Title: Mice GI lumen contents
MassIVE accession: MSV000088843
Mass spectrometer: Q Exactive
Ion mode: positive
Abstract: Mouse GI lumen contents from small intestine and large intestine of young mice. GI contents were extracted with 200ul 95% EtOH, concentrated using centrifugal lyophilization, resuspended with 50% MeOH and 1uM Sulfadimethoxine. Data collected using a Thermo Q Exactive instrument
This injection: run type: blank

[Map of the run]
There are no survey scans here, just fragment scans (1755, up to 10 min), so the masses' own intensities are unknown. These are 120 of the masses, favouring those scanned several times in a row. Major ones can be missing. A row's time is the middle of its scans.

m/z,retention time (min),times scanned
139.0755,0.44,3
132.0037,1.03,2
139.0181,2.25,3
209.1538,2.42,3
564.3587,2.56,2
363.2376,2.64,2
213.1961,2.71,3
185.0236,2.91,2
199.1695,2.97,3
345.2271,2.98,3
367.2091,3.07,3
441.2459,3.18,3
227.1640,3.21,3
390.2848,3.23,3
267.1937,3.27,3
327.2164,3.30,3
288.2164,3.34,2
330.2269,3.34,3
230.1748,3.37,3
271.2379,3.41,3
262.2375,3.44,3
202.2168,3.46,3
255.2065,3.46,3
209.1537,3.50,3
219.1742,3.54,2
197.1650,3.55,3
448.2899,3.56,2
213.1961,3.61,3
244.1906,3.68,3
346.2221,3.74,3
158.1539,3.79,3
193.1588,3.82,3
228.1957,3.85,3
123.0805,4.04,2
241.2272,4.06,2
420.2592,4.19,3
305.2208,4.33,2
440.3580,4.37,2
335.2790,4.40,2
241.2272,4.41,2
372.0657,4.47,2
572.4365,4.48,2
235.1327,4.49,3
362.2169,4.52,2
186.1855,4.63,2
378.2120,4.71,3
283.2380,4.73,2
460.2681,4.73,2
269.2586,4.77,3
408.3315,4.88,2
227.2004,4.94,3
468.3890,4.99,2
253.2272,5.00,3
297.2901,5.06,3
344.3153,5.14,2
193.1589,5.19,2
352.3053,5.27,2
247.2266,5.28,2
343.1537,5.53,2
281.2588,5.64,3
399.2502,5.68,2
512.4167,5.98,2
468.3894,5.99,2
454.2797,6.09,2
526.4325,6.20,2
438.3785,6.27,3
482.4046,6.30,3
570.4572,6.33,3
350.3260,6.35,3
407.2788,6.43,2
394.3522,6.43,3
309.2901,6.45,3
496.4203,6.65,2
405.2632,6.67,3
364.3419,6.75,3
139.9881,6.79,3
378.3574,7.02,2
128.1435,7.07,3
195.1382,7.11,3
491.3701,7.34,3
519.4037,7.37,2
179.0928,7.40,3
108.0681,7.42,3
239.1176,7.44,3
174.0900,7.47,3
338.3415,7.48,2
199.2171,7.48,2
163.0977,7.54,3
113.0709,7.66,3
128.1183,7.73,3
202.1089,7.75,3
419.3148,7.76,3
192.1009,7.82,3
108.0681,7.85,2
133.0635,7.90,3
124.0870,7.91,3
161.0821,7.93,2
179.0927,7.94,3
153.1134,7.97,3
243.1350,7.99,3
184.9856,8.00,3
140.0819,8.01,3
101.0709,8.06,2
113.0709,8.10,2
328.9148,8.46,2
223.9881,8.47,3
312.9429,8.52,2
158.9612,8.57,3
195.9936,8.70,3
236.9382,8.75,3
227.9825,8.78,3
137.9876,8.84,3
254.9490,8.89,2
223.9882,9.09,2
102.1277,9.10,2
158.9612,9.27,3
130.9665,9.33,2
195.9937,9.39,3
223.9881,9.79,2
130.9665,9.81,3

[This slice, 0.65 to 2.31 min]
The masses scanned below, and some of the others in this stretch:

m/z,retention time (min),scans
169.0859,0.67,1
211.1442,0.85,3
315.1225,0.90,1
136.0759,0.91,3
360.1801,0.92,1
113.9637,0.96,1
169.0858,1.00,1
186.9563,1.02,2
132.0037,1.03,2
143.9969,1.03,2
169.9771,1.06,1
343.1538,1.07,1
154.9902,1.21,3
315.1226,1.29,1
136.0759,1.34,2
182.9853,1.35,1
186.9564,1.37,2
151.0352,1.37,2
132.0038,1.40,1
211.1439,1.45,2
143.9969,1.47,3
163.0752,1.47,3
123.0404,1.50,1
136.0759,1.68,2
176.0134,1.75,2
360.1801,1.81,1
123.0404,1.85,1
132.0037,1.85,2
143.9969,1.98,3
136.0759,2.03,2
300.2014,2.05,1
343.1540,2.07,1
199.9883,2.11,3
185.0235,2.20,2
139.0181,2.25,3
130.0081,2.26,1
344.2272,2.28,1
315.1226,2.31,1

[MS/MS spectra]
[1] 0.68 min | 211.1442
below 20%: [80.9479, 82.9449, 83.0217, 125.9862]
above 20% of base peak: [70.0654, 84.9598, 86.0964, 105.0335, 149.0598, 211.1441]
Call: Ion formula C11H19N2O2+; adduct and structure open. Some main peaks are unassigned, so the spectrum may be mixed.

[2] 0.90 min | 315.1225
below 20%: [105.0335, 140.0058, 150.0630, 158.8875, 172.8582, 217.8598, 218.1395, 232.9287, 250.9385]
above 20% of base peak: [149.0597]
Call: Tentative formulas, best first: C18H19O5+, score 0.67. Top candidate: [M+H]+ of C18H18O5. Assuming C18H19O5+: assigned ions: 149.0597 C9H9O2+, 105.0335 C7H5O+.

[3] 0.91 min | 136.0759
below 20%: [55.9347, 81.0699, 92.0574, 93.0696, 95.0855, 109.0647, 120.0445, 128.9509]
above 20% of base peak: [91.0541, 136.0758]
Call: Ion formula C8H10NO+; adduct and structure open. Likely class: Benzene and substituted derivatives.
Peak assignments: 81.0699 C6H9+; 91.0541 C7H7+; 120.0445 C7H6NO+; 136.0758 precursor

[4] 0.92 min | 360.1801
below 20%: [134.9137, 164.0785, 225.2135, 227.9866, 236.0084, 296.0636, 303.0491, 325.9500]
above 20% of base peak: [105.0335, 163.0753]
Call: Tentative formulas, best first: C20H26NO5+, score 0.17.

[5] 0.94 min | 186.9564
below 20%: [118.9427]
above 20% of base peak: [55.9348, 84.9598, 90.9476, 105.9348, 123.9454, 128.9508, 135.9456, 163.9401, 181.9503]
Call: Reads as inorganic or metal-containing ion.

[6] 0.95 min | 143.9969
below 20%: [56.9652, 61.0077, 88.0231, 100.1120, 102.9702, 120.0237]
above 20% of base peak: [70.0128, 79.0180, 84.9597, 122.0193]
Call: Low-mass fragments fit 79.0180 C5H3O+.

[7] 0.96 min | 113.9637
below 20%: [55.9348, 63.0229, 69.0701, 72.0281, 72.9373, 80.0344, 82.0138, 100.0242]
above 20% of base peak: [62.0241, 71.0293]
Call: Reads as iron adduct ion (FeC2H4NO+). This scan alone may not settle the call.

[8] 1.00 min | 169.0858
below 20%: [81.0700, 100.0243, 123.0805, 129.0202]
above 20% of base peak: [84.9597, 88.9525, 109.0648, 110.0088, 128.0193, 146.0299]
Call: Likely formula C9H12O3 ([M+H]+, ion C9H13O3+). Some main peaks are unassigned, so the spectrum may be mixed.

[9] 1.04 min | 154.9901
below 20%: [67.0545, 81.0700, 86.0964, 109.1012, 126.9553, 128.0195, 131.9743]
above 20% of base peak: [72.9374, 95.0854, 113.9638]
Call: Reads as iron adduct ion (FeC4H7N2O+).

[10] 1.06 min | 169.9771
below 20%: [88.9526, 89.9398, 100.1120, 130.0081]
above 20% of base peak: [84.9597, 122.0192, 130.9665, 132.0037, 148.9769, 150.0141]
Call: Reads as inorganic or metal-containing ion.

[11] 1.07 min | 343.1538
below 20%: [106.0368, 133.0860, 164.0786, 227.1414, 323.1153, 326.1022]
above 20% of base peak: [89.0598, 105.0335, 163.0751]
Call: Tentatively Di(propylene glycol) dibenzoate, CC(COCC(C)OC(=O)c1ccccc1)OC(=O)c1ccccc1 (C20H22O5, [M+H]+). Likely class: Benzene and substituted derivatives.
Peak assignments: 105.0335 C7H5O+; 163.0751 C10H11O2+
Structure candidates for C20H22O5 [M+H]+, most likely first: Di(propylene glycol) dibenzoate, CC(COCC(C)OC(=O)c1ccccc1)OC(=O)c1ccccc1 0.59; 2-(2-benzoyloxypropoxy)propyl benzoate, CC(COC(=O)c1ccccc1)OCC(C)OC(=O)c1ccccc1 0.11; 3-(3-benzoyloxypropoxy)propyl benzoate, O=C(OCCCOCCCOC(=O)c1ccccc1)c1ccccc1 0.10; 2-(1-benzoyloxypropan-2-yloxy)propyl benzoate, CC(COC(=O)c1ccccc1)OC(C)COC(=O)c1ccccc1 0.09; not listed 0.11

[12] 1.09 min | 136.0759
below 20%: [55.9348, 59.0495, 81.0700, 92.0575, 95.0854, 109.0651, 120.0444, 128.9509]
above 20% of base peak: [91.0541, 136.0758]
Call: Ion formula C8H10NO+; adduct and structure open. Likely class: Benzene and substituted derivatives.
Peak assignments: 81.0700 C6H9+; 91.0541 C7H7+; 120.0444 C7H6NO+; 136.0758 precursor

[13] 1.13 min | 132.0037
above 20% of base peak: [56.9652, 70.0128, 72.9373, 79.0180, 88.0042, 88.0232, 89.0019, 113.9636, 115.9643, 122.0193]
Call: Low-mass fragments fit 79.0180 C5H3O+.

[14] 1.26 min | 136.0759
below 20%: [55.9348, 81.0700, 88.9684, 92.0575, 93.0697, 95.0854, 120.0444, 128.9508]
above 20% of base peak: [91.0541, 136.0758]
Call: Ion formula C8H10NO+; adduct and structure open.
Peak assignments: 81.0700 C6H9+; 91.0541 C7H7+; 120.0444 C7H6NO+; 136.0758 precursor

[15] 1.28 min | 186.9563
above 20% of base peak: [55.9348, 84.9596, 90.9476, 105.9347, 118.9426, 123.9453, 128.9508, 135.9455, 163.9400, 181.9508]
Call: Reads as inorganic or metal-containing ion.

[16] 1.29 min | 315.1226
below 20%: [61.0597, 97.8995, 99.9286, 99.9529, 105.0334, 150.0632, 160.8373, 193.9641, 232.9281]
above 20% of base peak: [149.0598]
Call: Tentative formulas, best first: C18H19O5+, score 0.69. Top candidate: [M+H]+ of C18H18O5. Assuming C18H19O5+: assigned ions: 149.0598 C9H9O2+, 105.0334 C7H5O+.

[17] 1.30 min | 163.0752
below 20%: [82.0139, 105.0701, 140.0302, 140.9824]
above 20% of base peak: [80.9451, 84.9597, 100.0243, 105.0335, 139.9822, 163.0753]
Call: Ion formula C10H11O2+; adduct and structure open. Some main peaks are unassigned, so the spectrum may be mixed.

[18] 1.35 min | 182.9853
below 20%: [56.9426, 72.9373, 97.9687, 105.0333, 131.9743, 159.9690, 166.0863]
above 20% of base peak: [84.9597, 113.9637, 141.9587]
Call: Reads as inorganic or metal-containing ion.

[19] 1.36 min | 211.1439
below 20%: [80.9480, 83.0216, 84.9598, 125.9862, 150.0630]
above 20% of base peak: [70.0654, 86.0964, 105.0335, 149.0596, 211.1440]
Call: Ion formula C11H19N2O2+; adduct and structure open.

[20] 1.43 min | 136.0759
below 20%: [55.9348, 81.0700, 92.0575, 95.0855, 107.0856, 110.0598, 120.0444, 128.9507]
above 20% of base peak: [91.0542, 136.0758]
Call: Ion formula C8H10NO+; adduct and structure open.
Peak assignments: 81.0700 C6H9+; 91.0542 C7H7+; 120.0444 C7H6NO+; 136.0758 precursor

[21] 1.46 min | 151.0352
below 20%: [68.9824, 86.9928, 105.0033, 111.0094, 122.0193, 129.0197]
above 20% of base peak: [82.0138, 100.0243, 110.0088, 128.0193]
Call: Reads as magnesium adduct ion (MgC5H7N2O2+).

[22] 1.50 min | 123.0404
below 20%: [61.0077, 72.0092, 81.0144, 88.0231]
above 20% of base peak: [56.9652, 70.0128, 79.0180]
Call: Reads as magnesium adduct ion (MgC4H7N2O+).

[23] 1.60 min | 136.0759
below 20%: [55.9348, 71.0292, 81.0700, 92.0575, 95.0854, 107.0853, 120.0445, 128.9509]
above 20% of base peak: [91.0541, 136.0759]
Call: Ion formula C8H10NO+; adduct and structure open. Likely class: Benzene and substituted derivatives.
Peak assignments: 81.0700 C6H9+; 91.0541 C7H7+; 120.0445 C7H6NO+; 136.0759 precursor

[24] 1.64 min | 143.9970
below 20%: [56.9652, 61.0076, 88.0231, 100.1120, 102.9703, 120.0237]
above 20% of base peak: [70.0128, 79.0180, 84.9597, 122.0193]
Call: Low-mass fragments fit 79.0180 C5H3O+.

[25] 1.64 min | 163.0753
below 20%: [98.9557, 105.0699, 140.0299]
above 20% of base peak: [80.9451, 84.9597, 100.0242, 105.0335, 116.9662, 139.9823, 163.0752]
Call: Tentative composition C10H11O2+. Some main peaks are unassigned, so the spectrum may be mixed.

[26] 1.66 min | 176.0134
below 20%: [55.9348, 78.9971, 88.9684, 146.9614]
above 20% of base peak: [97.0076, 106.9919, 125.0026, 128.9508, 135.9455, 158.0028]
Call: Losses from the precursor: H2O to 158.0028.

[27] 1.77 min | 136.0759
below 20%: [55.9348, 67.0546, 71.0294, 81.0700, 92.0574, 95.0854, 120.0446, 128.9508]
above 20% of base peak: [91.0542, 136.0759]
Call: Ion formula C8H10NO+; adduct and structure open. Likely class: Benzene and substituted derivatives.
Peak assignments: 81.0700 C6H9+; 91.0542 C7H7+; 120.0446 C7H6NO+; 136.0759 precursor

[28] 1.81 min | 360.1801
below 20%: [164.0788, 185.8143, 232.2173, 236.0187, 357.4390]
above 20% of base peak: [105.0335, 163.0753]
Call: Tentatively Di(propylene glycol) dibenzoate, CC(COCC(C)OC(=O)c1ccccc1)OC(=O)c1ccccc1 (C20H22O5, [M+NH4]+). Likely class: Benzene and substituted derivatives.
Peak assignments: 105.0335 C7H5O+; 163.0753 C10H11O2+
Structure candidates for C20H22O5 [M+NH4]+, most likely first: Di(propylene glycol) dibenzoate, CC(COCC(C)OC(=O)c1ccccc1)OC(=O)c1ccccc1 0.62; 2-(2-benzoyloxypropoxy)propyl benzoate, CC(COC(=O)c1ccccc1)OCC(C)OC(=O)c1ccccc1 0.14; 2-(1-benzoyloxypropan-2-yloxy)propyl benzoate, CC(COC(=O)c1ccccc1)OC(C)COC(=O)c1ccccc1 0.06; 3-(3-benzoyloxypropoxy)propyl benzoate, O=C(OCCCOCCCOC(=O)c1ccccc1)c1ccccc1 0.04; not listed 0.14

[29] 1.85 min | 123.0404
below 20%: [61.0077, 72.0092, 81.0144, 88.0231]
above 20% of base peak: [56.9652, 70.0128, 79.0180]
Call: Reads as magnesium adduct ion (MgC4H7N2O+).

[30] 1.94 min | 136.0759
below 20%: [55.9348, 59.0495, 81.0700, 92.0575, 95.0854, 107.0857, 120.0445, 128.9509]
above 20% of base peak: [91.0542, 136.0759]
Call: Ion formula C8H10NO+; adduct and structure open. Likely class: Benzene and substituted derivatives.
Peak assignments: 81.0700 C6H9+; 91.0542 C7H7+; 120.0445 C7H6NO+; 136.0759 precursor

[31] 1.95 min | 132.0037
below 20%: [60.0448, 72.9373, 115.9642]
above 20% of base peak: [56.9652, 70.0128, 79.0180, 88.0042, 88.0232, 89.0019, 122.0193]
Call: No confident match or formula.

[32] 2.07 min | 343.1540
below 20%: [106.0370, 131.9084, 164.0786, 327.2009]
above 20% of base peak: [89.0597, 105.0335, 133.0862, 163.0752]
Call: Tentatively Di(propylene glycol) dibenzoate, CC(COCC(C)OC(=O)c1ccccc1)OC(=O)c1ccccc1 (C20H22O5, [M+H]+). Likely class: Benzene and substituted derivatives.
Peak assignments: 105.0335 C7H5O+; 163.0752 C10H11O2+
Structure candidates for C20H22O5 [M+H]+, most likely first: Di(propylene glycol) dibenzoate, CC(COCC(C)OC(=O)c1ccccc1)OC(=O)c1ccccc1 0.59; 2-(2-benzoyloxypropoxy)propyl benzoate, CC(COC(=O)c1ccccc1)OCC(C)OC(=O)c1ccccc1 0.11; 3-(3-benzoyloxypropoxy)propyl benzoate, O=C(OCCCOCCCOC(=O)c1ccccc1)c1ccccc1 0.10; 2-(1-benzoyloxypropan-2-yloxy)propyl benzoate, CC(COC(=O)c1ccccc1)OC(C)COC(=O)c1ccccc1 0.09; not listed 0.11

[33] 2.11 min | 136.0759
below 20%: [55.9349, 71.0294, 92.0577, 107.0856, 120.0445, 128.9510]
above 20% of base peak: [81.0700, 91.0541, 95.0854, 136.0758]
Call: Ion formula C8H10NO+; adduct and structure open. Likely class: Benzene and substituted derivatives.
Peak assignments: 81.0700 C6H9+; 91.0541 C7H7+; 120.0445 C7H6NO+; 136.0758 precursor

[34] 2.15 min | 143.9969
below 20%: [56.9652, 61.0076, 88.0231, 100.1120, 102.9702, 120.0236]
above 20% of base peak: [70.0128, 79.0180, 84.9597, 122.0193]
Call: Low-mass fragments fit 79.0180 C5H3O+.

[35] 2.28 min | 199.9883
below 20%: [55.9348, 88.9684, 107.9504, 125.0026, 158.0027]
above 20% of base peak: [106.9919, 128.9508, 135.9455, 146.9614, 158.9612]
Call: Reads as inorganic or metal-containing ion.

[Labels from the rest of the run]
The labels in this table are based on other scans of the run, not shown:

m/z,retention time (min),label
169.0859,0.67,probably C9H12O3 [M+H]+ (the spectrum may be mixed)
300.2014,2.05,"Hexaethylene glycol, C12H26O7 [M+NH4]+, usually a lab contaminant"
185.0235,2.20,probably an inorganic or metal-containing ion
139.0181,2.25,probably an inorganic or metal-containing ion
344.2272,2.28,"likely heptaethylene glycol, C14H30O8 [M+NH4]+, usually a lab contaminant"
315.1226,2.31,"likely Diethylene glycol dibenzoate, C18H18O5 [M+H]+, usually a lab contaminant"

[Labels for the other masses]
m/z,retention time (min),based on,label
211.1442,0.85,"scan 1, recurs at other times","probably C11H19N2O2+ (the spectrum may be mixed) (perhaps background, or a peak's tail)"
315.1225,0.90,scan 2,no label
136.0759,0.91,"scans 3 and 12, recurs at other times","C8H10NO+ (perhaps background, or a peak's tail)"
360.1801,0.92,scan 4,no label
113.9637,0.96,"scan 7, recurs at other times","probably an iron adduct ion (perhaps background, or a peak's tail)"
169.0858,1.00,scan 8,probably C9H12O3 [M+H]+ (the spectrum may be mixed)
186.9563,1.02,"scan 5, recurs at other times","probably an inorganic or metal-containing ion (perhaps background, or a peak's tail)"
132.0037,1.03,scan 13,no label
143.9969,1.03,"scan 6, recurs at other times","no label (perhaps background, or a peak's tail)"
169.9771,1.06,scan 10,probably an inorganic or metal-containing ion
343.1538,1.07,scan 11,"tentatively Di(propylene glycol) dibenzoate, C20H22O5 [M+H]+, usually a lab contaminant"
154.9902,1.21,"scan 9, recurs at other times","probably an iron adduct ion (perhaps background, or a peak's tail)"
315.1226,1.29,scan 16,no label
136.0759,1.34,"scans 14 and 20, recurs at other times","C8H10NO+ (perhaps background, or a peak's tail)"
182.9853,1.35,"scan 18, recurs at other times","probably an inorganic or metal-containing ion (perhaps background, or a peak's tail)"
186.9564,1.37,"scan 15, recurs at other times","probably an inorganic or metal-containing ion (perhaps background, or a peak's tail)"
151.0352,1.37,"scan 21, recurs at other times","probably a magnesium adduct ion (perhaps background, or a peak's tail)"
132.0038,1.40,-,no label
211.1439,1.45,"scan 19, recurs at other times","probably C11H19N2O2+ (perhaps background, or a peak's tail)"
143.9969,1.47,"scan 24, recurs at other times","no label (perhaps background, or a peak's tail)"
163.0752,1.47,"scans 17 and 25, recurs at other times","probably C10H11O2+ (the spectrum may be mixed) (perhaps background, or a peak's tail)"
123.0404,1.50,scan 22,probably a magnesium adduct ion
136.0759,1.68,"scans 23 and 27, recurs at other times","C8H10NO+ (perhaps background, or a peak's tail)"
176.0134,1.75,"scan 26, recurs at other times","no label (perhaps background, or a peak's tail)"
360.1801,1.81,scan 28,"tentatively Di(propylene glycol) dibenzoate, C20H22O5 [M+NH4]+, usually a lab contaminant"
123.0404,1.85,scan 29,probably a magnesium adduct ion
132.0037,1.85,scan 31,no label
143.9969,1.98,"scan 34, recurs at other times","no label (perhaps background, or a peak's tail)"
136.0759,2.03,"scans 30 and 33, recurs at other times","C8H10NO+ (perhaps background, or a peak's tail)"
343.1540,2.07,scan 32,"tentatively Di(propylene glycol) dibenzoate, C20H22O5 [M+H]+, usually a lab contaminant"
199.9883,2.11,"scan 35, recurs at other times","probably an inorganic or metal-containing ion (perhaps background, or a peak's tail)"
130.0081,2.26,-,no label